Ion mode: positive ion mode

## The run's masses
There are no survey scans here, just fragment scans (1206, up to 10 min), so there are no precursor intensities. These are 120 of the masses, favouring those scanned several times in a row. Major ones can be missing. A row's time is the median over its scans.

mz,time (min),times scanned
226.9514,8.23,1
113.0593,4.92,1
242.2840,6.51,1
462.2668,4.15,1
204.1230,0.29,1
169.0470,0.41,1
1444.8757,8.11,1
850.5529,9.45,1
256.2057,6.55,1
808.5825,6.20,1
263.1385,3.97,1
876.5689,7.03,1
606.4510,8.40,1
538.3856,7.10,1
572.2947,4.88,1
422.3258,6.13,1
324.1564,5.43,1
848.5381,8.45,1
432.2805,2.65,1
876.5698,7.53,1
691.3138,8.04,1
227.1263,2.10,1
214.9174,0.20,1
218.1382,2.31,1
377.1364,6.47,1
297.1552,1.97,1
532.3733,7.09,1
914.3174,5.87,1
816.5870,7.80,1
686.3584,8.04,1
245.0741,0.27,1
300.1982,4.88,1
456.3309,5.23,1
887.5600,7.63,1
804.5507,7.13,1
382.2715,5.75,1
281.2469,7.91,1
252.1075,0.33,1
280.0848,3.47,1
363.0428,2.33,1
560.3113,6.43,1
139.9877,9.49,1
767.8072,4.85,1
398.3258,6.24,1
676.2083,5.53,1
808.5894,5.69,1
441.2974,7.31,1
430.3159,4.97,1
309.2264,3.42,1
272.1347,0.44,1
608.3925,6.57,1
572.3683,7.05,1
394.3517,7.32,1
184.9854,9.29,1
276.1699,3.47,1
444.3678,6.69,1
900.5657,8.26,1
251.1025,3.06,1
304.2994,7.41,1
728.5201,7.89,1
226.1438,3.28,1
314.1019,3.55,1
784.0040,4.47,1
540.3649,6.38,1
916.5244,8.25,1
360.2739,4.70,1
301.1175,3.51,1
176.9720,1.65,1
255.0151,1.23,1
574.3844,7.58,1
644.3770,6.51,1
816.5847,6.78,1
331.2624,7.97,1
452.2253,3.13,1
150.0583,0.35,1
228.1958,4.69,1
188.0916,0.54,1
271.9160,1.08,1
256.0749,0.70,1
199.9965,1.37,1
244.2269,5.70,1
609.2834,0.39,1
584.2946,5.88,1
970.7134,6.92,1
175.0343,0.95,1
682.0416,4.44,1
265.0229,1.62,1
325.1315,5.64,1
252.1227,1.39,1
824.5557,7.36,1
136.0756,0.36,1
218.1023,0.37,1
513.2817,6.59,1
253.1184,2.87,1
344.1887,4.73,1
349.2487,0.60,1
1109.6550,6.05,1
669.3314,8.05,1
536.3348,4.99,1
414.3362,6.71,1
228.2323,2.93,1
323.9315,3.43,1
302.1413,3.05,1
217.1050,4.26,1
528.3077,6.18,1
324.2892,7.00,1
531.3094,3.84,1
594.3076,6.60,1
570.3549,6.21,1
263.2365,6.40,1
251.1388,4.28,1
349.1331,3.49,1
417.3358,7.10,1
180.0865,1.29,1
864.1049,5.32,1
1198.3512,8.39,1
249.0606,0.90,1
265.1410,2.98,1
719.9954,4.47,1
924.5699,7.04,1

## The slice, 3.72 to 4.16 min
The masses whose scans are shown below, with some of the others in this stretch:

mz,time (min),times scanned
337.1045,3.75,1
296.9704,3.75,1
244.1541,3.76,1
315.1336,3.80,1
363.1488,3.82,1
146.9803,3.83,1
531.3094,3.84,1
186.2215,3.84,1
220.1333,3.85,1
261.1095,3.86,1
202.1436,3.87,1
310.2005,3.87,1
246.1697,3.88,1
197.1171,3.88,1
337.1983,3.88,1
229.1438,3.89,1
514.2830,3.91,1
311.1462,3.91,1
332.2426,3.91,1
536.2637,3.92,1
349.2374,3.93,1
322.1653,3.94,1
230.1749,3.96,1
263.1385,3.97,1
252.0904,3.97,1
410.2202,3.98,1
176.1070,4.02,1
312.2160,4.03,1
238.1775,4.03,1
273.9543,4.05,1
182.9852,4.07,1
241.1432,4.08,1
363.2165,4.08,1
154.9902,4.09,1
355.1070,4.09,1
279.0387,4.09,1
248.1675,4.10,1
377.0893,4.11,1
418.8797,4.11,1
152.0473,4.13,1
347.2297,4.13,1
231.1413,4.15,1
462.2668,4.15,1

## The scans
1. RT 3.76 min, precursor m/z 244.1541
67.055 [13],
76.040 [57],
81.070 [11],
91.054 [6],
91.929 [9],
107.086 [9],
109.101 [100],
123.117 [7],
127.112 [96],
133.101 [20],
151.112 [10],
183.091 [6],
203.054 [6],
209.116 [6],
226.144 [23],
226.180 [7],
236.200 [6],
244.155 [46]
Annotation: Composition C12H22NO4+; not identified further.
Peak formulas, by exact mass:
- 67.055: C5H7+ (loss of C7H15NO4)
- 76.040: C2H6NO2+ (loss of C10H16O2)
- 81.070: C6H9+ (loss of C6H13NO4)
- 91.054: C7H7+
- 107.086: C8H11+ (loss of C4H11NO4)
- 109.101: C8H13+ (loss of C4H9NO4)
- 123.117: C9H15+ (loss of C3H7NO4)
- 127.112: C8H15O+ (loss of C4H7NO3)
- 133.101: C10H13+
- 151.112: C10H15O+ (loss of C2H7NO3)
- 226.144: C12H20NO3+ (loss of H2O)
- 244.155: precursor

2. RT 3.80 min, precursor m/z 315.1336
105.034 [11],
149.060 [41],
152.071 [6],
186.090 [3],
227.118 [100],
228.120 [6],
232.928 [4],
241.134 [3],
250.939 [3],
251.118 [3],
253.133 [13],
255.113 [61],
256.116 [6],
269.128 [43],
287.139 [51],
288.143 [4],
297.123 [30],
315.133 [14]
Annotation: C17H19N2O4+; most likely C17H18N2O4 as [M+H]+. No structure assigned.
Possible structures for C17H18N2O4 [M+H]+ (probability):
- C=CC1=C(C)C(=O)NC1=Cc1[nH]c(C=O)c(CCC(=O)O)c1C (0.20)
- C=CC1=C(C)C(=Cc2[nH]c(C=O)c(CCC(=O)O)c2C)NC1=O (0.09)
- none of these (0.71)
Peak formulas, by exact mass:
- 105.034: C7H5O+
- 149.060: C9H9O2+ (loss of C8H10N2O2)
- 152.071: C8H10NO2+ (loss of C9H9NO2)
- 227.118: C14H15N2O+ (loss of C3H4O3)
- 253.133: C16H17N2O+ (loss of CH2O3)
- 255.113: C15H15N2O2+ (loss of C2H4O2)
- 269.128: C16H17N2O2+ (loss of CH2O2)
- 287.139: C16H19N2O3+ (loss of CO)
- 297.123: C17H17N2O3+ (loss of H2O)
- 315.133: precursor

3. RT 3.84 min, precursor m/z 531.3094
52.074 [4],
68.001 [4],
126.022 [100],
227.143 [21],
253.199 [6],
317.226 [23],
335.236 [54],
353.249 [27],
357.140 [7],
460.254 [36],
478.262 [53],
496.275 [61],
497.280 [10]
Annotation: C26H47N2O7S+; most likely C26H43NO7S as [M+NH4]+. No structure assigned. Class: Steroids and steroid derivatives.
Possible structures for C26H43NO7S [M+NH4]+ (probability):
- CC(CCC(=O)NCCS(=O)(=O)O)C1CCC2C3C(=O)C(O)C4CC(O)CCC4(C)C3CCC12C (in silico) (0.14)
- 7-oxo-taurodeoxycholate, CC(CCC(=O)NCCS(=O)(=O)O)C1CCC2C3C(=O)CC4CC(O)CCC4(C)C3CC(O)C12C (0.14)
- none of these (0.72)
Peak formulas, by exact mass:
- 126.022: C2H8NO3S+
- 227.143: C16H19O+
- 253.199: C16H29S+
- 478.262: C26H40NO5S+ (loss of 2 H2O + NH3)
- 496.275: C26H42NO6S+ (loss of H2O + NH3)

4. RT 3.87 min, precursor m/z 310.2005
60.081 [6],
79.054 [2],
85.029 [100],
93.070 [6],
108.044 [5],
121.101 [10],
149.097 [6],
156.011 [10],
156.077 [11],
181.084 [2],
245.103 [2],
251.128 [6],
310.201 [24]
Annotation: CAR 10:3, C17H27NO4, [M+H]+; acylcarnitine by its class-specific fragments.
Peak formulas, by exact mass:
- 60.081: C3H10N+
- 85.029: C4H5O2+
- 93.070: C7H9+
- 108.044: C6H6NO+
- 121.101: C9H13+ (loss of C8H15NO4)
- 149.097: C10H13O+ (loss of C7H15NO3)
- 251.128: C14H19O4+ (loss of C3H9N)
- 310.201: precursor

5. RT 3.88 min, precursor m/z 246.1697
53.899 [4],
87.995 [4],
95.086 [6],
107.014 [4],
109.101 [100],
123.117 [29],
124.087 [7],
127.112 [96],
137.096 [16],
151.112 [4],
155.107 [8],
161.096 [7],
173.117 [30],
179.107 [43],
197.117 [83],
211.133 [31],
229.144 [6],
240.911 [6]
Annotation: Composition C12H24NO4+; not identified further. Class: Keto acids and derivatives.
Peak formulas, by exact mass:
- 95.086: C7H11+ (loss of C5H13NO4)
- 109.101: C8H13+ (loss of C4H11NO4)
- 123.117: C9H15+ (loss of C3H9NO4)
- 127.112: C8H15O+ (loss of C4H9NO3)
- 137.096: C9H13O+
- 155.107: C9H15O2+ (loss of C3H9NO2)
- 161.096: C11H13O+
- 173.117: C9H17O3+ (loss of C3H7NO)
- 179.107: C11H15O2+
- 197.117: C11H17O3+
- 211.133: C12H19O3+ (loss of H2O + NH3)
- 229.144: C12H21O4+ (loss of NH3)

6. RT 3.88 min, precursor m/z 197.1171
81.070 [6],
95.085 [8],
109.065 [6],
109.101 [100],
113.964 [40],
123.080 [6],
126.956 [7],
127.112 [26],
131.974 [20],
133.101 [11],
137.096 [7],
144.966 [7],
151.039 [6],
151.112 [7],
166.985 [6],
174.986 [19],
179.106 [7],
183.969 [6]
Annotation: Composition C11H17O3+; not identified further.
Peak formulas, by exact mass:
- 81.070: C6H9+ (loss of C5H8O3)
- 95.085: C7H11+ (loss of C4H6O3)
- 109.065: C7H9O+ (loss of C4H8O2)
- 109.101: C8H13+ (loss of C3H4O3)
- 123.080: C8H11O+ (loss of C3H6O2)
- 127.112: C8H15O+ (loss of C3H2O2)
- 133.101: C10H13+ (loss of CH2O2 + H2O)
- 137.096: C9H13O+ (loss of C2H4O2)
- 151.112: C10H15O+ (loss of CH2O2)
- 179.106: C11H15O2+ (loss of H2O)

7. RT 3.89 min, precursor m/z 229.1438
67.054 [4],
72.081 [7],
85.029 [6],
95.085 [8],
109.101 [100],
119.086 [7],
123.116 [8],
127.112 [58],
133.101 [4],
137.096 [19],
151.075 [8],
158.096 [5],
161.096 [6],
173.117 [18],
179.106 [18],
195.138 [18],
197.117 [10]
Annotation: C12H21O4+; most likely C12H20O4 as [M+H]+. No structure assigned. Class: Keto acids and derivatives.
Peak formulas, by exact mass:
- 85.029: C4H5O2+ (loss of C8H16O2)
- 95.085: C7H11+ (loss of C5H10O4)
- 109.101: C8H13+ (loss of C4H8O4)
- 119.086: C9H11+
- 123.116: C9H15+ (loss of C3H6O4)
- 127.112: C8H15O+ (loss of C4H6O3)
- 133.101: C10H13+
- 137.096: C9H13O+ (loss of C3H8O3)
- 151.075: C9H11O2+
- 161.096: C11H13O+
- 173.117: C9H17O3+ (loss of C3H4O)
- 179.106: C11H15O2+
- 197.117: C11H17O3+ (loss of CH4O)

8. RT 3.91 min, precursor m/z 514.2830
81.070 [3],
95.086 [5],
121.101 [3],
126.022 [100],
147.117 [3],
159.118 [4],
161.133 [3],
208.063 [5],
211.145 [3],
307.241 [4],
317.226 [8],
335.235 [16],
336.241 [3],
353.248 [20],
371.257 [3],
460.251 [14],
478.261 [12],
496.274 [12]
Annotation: Appears at about the same time as scan 3, and the two masses fit one molecule, C26H43NO7S, as [M+NH4]+ there and [M+H]+ here. That would make the ion C26H44NO7S+.
Peak formulas, by exact mass:
- 81.070: C6H9+
- 95.086: C7H11+
- 121.101: C9H13+
- 126.022: C2H8NO3S+
- 147.117: C11H15+
- 159.118: C12H15+
- 161.133: C12H17+
- 208.063: C7H14NO4S+
- 353.248: C24H33O2+
- 371.257: C24H35O3+
- 478.261: C26H40NO5S+ (loss of 2 H2O)
- 496.274: C26H42NO6S+ (loss of H2O)

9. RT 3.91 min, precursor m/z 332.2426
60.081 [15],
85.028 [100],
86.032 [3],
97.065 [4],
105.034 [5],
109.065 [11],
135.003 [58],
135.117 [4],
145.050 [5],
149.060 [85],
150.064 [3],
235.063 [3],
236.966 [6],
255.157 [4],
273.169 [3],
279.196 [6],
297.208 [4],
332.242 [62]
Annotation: acylcarnitine; CAR 10:0;O; C17H33NO5; [M+H]+.
Peak formulas, by exact mass:
- 60.081: C3H10N+
- 85.028: C4H5O2+
- 105.034: C7H5O+
- 109.065: C7H9O+
- 135.117: C10H15+
- 145.050: C6H9O4+ (loss of C11H25NO)
- 149.060: C9H9O2+
- 279.196: C17H27O3+ (loss of 2 H2O + NH3)
- 332.242: precursor

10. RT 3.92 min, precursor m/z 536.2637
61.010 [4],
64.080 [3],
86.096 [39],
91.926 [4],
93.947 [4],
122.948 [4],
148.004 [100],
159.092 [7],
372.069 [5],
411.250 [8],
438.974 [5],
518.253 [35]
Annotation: C26H43NNaO7S+; most likely C26H43NO7S as [M+Na]+. No structure assigned. Class: Steroids and steroid derivatives.
Peak formulas, by exact mass:
- 86.096: C5H12N+
- 411.250: C24H36NaO4+ (loss of C2H7NO3S)

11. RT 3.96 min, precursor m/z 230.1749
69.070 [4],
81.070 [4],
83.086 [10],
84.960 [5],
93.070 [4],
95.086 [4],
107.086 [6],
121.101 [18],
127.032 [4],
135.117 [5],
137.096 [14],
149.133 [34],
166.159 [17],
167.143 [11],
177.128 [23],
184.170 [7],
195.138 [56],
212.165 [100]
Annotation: C12H24NO3+; most likely C12H23NO3 as [M+H]+. No structure assigned. Class: Fatty Acyls.
Possible structures for C12H23NO3 [M+H]+ (probability):
- 12-amino-12-oxododecanoic acid, NC(=O)CCCCCCCCCCC(=O)O (in silico) (0.21)
- none of these (0.79)
Peak formulas, by exact mass:
- 81.070: C6H9+ (loss of C6H15NO3)
- 83.086: C6H11+ (loss of C6H13NO3)
- 93.070: C7H9+
- 95.086: C7H11+ (loss of C5H13NO3)
- 107.086: C8H11+
- 121.101: C9H13+
- 135.117: C10H15+
- 137.096: C9H13O+
- 149.133: C11H17+
- 166.159: C11H20N+ (loss of CH2O2 + H2O)
- 167.143: C11H19O+ (loss of CH5NO2)
- 177.128: C12H17O+ (loss of 2 H2O + NH3)
- 184.170: C11H22NO+ (loss of CH2O2)
- 195.138: C12H19O2+ (loss of H2O + NH3)
- 212.165: C12H22NO2+ (loss of H2O)

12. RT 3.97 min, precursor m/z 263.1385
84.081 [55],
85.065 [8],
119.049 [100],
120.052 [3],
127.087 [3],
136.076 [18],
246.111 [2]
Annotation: Best ion formula, uncertain: C14H19N2O3+. The call may need more than this one scan.
Peak formulas, by exact mass:
- 84.081: C5H10N+ (loss of C9H9NO3)
- 85.065: C5H9O+ (loss of C9H10N2O2)
- 119.049: C8H7O+ (loss of C6H12N2O2)
- 136.076: C8H10NO+ (loss of C6H9NO2)

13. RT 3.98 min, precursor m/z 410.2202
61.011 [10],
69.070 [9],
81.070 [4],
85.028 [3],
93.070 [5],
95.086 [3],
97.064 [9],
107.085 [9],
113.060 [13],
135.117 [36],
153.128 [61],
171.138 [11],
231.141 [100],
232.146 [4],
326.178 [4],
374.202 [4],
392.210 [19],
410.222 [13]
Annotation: C18H36NO7S+; most likely C18H35NO7S as [M+H]+. No structure assigned.
Peak formulas, by exact mass:
- 61.011: C2H5S+
- 69.070: C5H9+
- 81.070: C6H9+
- 93.070: C7H9+
- 97.064: C6H9O+
- 107.085: C8H11+
- 113.060: C6H9O2+
- 135.117: C10H15+
- 153.128: C10H17O+
- 171.138: C10H19O2+
- 231.141: C12H23O2S+ (loss of C6H13NO5)
- 392.210: C18H34NO6S+ (loss of H2O)
- 410.222: precursor

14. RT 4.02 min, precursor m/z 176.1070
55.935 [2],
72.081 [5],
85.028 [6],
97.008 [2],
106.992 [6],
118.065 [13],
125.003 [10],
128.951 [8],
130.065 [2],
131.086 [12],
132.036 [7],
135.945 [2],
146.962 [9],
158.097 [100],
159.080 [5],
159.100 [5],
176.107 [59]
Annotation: Composition C11H14NO+; not identified further.
Peak formulas, by exact mass:
- 72.081: C4H10N+ (loss of C7H4O)
- 118.065: C8H8N+ (loss of C3H6O)
- 131.086: C10H11+ (loss of CH3NO)
- 158.097: C11H12N+ (loss of H2O)
- 159.080: C11H11O+ (loss of NH3)
- 176.107: precursor

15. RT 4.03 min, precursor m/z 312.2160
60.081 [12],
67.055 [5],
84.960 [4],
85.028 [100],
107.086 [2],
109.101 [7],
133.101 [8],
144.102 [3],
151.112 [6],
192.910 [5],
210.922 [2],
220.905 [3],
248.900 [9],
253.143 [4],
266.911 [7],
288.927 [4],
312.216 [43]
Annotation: [M+H]+ of CAR 10:2, C17H29NO4 (rule-based lipid annotation).
Peak formulas, by exact mass:
- 60.081: C3H10N+
- 67.055: C5H7+
- 85.028: C4H5O2+
- 109.101: C8H13+
- 133.101: C10H13+ (loss of C7H17NO4)
- 151.112: C10H15O+ (loss of C7H15NO3)
- 253.143: C14H21O4+ (loss of C3H9N)
- 312.216: precursor

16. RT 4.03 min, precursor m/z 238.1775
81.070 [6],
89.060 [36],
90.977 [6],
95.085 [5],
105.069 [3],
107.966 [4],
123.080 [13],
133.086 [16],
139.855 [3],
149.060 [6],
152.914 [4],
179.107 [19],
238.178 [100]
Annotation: Composition C12H25NNaO2+; not identified further. Another ion of the same compound would help confirm this.
Peak formulas, by exact mass:
- 81.070: C6H9+
- 95.085: C7H11+
- 105.069: C8H9+
- 123.080: C8H11O+
- 238.178: precursor

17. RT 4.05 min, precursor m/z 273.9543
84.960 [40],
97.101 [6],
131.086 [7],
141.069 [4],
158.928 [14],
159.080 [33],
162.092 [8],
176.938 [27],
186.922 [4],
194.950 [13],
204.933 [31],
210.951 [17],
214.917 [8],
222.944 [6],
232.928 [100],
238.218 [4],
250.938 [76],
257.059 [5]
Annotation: Reads as inorganic or metal-containing ion.

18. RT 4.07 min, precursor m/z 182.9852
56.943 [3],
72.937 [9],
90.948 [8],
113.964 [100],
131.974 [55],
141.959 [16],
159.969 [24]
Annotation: Reads as inorganic or metal-containing ion.

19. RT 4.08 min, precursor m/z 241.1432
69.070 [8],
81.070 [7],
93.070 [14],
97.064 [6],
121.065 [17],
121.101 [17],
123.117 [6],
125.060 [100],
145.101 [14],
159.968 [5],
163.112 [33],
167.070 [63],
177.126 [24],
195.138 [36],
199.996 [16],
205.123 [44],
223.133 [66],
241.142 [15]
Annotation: C13H21O4+; most likely C13H20O4 as [M+H]+. No structure assigned.
Peak formulas, by exact mass:
- 69.070: C5H9+ (loss of C8H12O4)
- 81.070: C6H9+ (loss of C7H12O4)
- 93.070: C7H9+ (loss of C6H12O4)
- 97.064: C6H9O+ (loss of C7H12O3)
- 121.065: C8H9O+ (loss of C5H12O3)
- 121.101: C9H13+ (loss of C4H8O4)
- 123.117: C9H15+ (loss of C4H6O4)
- 125.060: C7H9O2+ (loss of C6H12O2)
- 145.101: C11H13+
- 163.112: C11H15O+ (loss of C2H6O3)
- 167.070: C9H11O3+ (loss of C4H10O)
- 195.138: C12H19O2+ (loss of CH2O2)
- 205.123: C13H17O2+ (loss of 2 H2O)
- 223.133: C13H19O3+ (loss of H2O)
- 241.142: precursor

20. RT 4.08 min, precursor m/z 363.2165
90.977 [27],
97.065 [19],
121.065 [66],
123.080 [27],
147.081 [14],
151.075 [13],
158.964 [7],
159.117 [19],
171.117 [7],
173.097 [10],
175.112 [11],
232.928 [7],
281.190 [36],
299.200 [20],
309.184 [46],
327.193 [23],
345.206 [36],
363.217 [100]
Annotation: C21H31O5+; most likely C21H30O5 as [M+H]+. No structure assigned. Class: Steroids and steroid derivatives.
Possible structures for C21H30O5 [M+H]+ (probability):
- 18-hydroxycorticosterone, CC12CCC(=O)C=C1CCC1C2C(O)CC2(CO)C(C(=O)CO)CCC12 (0.24)
- CC12CCC(=O)C=C1CCC1C2C(O)CC2(C)C(C(O)C(=O)O)CCC12 (0.12)
- CC12CCC(=O)C=C1CCC1C3CCC(O)(C(=O)CO)C3(C)CCC12O (0.11)
- Hydrocortisone, CC12CCC(=O)C=C1CCC1C2C(O)CC2(C)C1CCC2(O)C(=O)CO (0.09)
- 6-Hydroxycorticosterone, CC12CCC(=O)C=C1C(O)CC1C2C(O)CC2(C)C(C(=O)CO)CCC12 (0.06)
- none of these (0.38)
Peak formulas, by exact mass:
- 97.065: C6H9O+
- 121.065: C8H9O+
- 123.080: C8H11O+
- 147.081: C10H11O+
- 151.075: C9H11O2+
- 159.117: C12H15+
- 171.117: C13H15+ (loss of C8H16O5)
- 173.097: C12H13O+ (loss of C9H18O4)
- 175.112: C12H15O+ (loss of C9H16O4)
- 281.190: C20H25O+
- 299.200: C20H27O2+ (loss of CH2O2 + H2O)
- 309.184: C21H25O2+ (loss of 3 H2O)
- 345.206: C21H29O4+ (loss of H2O)
- 363.217: precursor

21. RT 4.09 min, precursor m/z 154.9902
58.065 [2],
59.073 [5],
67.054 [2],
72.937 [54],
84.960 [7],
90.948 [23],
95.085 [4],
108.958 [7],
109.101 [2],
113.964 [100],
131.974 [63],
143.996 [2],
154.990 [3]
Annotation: Reads as inorganic or metal-containing ion.

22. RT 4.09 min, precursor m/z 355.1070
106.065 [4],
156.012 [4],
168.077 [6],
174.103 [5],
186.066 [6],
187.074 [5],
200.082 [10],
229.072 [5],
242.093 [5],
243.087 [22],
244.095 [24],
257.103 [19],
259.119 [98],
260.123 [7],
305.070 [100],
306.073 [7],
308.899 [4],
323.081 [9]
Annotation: C14H19N4O5S+; most likely C14H18N4O5S as [M+H]+. No structure assigned.
Peak formulas, by exact mass:
- 156.012: C6H6NO2S+ (loss of C8H13N3O3)
- 168.077: C7H10N3O2+ (loss of C7H9NO3S)
- 174.103: C10H12N3+ (loss of C4H7NO5S)
- 186.066: C10H8N3O+ (loss of C4H11NO4S)
- 200.082: C11H10N3O+ (loss of C3H9NO4S)
- 229.072: C11H9N4O2+
- 242.093: C13H12N3O2+
- 243.087: C12H11N4O2+
- 244.095: C12H12N4O2+•
- 257.103: C13H13N4O2+
- 259.119: C13H15N4O2+ (loss of CH4O3S)
- 305.070: C13H13N4O3S+
- 323.081: C13H15N4O4S+ (loss of CH4O)

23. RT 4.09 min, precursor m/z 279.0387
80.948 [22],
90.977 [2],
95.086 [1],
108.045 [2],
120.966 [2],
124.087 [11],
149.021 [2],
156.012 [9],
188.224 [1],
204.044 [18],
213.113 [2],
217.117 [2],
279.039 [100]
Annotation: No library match. No formula scored well. By mass alone: 124.087 C6H10N3+, 108.045 C6H6NO+.

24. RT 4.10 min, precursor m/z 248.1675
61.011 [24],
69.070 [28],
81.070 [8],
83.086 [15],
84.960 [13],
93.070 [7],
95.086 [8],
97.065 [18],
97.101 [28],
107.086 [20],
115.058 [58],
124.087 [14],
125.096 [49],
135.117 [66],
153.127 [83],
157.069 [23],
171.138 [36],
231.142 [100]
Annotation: Composition C12H26NO2S+; not identified further. Another ion of the same compound would help confirm this.
Peak formulas, by exact mass:
- 61.011: C2H5S+ (loss of C10H21NO2)
- 69.070: C5H9+ (loss of C7H17NO2S)
- 81.070: C6H9+
- 83.086: C6H11+ (loss of C6H15NO2S)
- 93.070: C7H9+
- 95.086: C7H11+
- 97.065: C6H9O+
- 97.101: C7H13+ (loss of C5H13NO2S)
- 107.086: C8H11+
- 115.058: C6H11S+ (loss of C6H15NO2)
- 125.096: C8H13O+
- 135.117: C10H15+
- 153.127: C10H17O+
- 171.138: C10H19O2+ (loss of C2H7NS)
- 231.142: C12H23O2S+ (loss of NH3)

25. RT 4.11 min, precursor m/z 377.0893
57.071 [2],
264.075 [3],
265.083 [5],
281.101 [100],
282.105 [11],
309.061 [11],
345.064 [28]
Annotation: Elutes with scan 22, and the two masses fit one molecule, C14H18N4O5S, as [M+H]+ there and [M+Na]+ here. That would make the ion C14H18N4NaO5S+.
Peak formulas, by exact mass:
- 265.083: C12H13N2O5+ (loss of C2H5N2NaS)
- 281.101: C13H14N4NaO2+ (loss of CH4O3S)
- 345.064: C13H14N4NaO4S+ (loss of CH4O)

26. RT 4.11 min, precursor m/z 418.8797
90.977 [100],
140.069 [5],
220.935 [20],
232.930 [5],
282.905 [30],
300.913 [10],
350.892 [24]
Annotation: Reads as inorganic or metal-containing ion.

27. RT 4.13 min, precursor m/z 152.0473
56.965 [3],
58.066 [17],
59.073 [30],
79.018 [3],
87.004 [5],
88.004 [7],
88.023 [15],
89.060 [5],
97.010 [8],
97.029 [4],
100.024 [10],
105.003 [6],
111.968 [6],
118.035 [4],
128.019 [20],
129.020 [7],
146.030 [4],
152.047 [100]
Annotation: Composition C6H11KNO+; not identified further. Another ion of the same compound would help confirm this.

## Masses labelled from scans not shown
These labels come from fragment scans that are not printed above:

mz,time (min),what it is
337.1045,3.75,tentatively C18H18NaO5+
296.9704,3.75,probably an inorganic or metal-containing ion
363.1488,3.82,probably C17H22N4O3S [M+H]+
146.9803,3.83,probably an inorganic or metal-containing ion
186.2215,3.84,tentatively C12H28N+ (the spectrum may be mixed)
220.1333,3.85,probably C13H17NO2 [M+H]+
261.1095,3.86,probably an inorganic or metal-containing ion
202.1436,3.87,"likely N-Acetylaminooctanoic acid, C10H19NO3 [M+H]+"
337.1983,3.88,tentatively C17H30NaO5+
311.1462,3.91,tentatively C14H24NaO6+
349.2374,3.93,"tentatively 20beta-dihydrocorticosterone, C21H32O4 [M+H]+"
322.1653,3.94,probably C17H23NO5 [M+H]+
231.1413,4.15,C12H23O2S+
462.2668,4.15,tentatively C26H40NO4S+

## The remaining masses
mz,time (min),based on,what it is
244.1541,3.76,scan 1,C12H22NO4+
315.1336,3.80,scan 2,probably C17H18N2O4 [M+H]+
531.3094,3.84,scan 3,probably C26H43NO7S [M+NH4]+
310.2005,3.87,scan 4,"CAR 10:3, C17H27NO4 [M+H]+"
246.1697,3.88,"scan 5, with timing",probably [M+NH4]+ of the molecule that gives 229.1438 (C12H20O4)
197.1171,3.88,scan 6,C11H17O3+
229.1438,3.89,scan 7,probably C12H20O4 [M+H]+
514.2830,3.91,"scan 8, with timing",probably [M+H]+ of the molecule that gives 531.3094 (C26H43NO7S)
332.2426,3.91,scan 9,"CAR 10:0;O, C17H33NO5 [M+H]+"
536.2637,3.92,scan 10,probably C26H43NO7S [M+Na]+
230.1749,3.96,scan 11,probably C12H23NO3 [M+H]+
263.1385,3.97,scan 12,tentatively C14H19N2O3+
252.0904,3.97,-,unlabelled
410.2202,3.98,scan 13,probably C18H35NO7S [M+H]+
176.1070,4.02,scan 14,C11H14NO+
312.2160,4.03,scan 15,"CAR 10:2, C17H29NO4 [M+H]+"
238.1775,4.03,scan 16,probably C12H25NNaO2+
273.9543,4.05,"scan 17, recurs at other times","probably an inorganic or metal-containing ion (perhaps background, or a peak's tail)"
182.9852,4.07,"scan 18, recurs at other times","probably an inorganic or metal-containing ion (perhaps background, or a peak's tail)"
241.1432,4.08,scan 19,probably C13H20O4 [M+H]+
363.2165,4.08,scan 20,probably C21H30O5 [M+H]+
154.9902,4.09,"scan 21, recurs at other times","probably an inorganic or metal-containing ion (perhaps background, or a peak's tail)"
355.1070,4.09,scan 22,probably C14H18N4O5S [M+H]+
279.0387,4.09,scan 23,unlabelled
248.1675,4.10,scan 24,probably C12H26NO2S+
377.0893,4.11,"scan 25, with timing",probably [M+Na]+ of the molecule that gives 355.1070 (C14H18N4O5S)
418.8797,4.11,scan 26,probably an inorganic or metal-containing ion
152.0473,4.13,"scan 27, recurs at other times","probably C6H11KNO+ (perhaps background, or a peak's tail)"
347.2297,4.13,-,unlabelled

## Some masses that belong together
- At 3.84 min, 2 masses probably come from one molecule, C26H43NO7S: 531.3094 [M+NH4]+ and 514.2830 [M+H]+.
- At 3.89 min, 2 masses probably come from one molecule, C12H20O4: 229.1438 [M+H]+ and 246.1697 [M+NH4]+.
- At 4.09 min, 2 masses probably come from one molecule, C14H18N4O5S: 355.1070 [M+H]+ and 377.0893 [M+Na]+.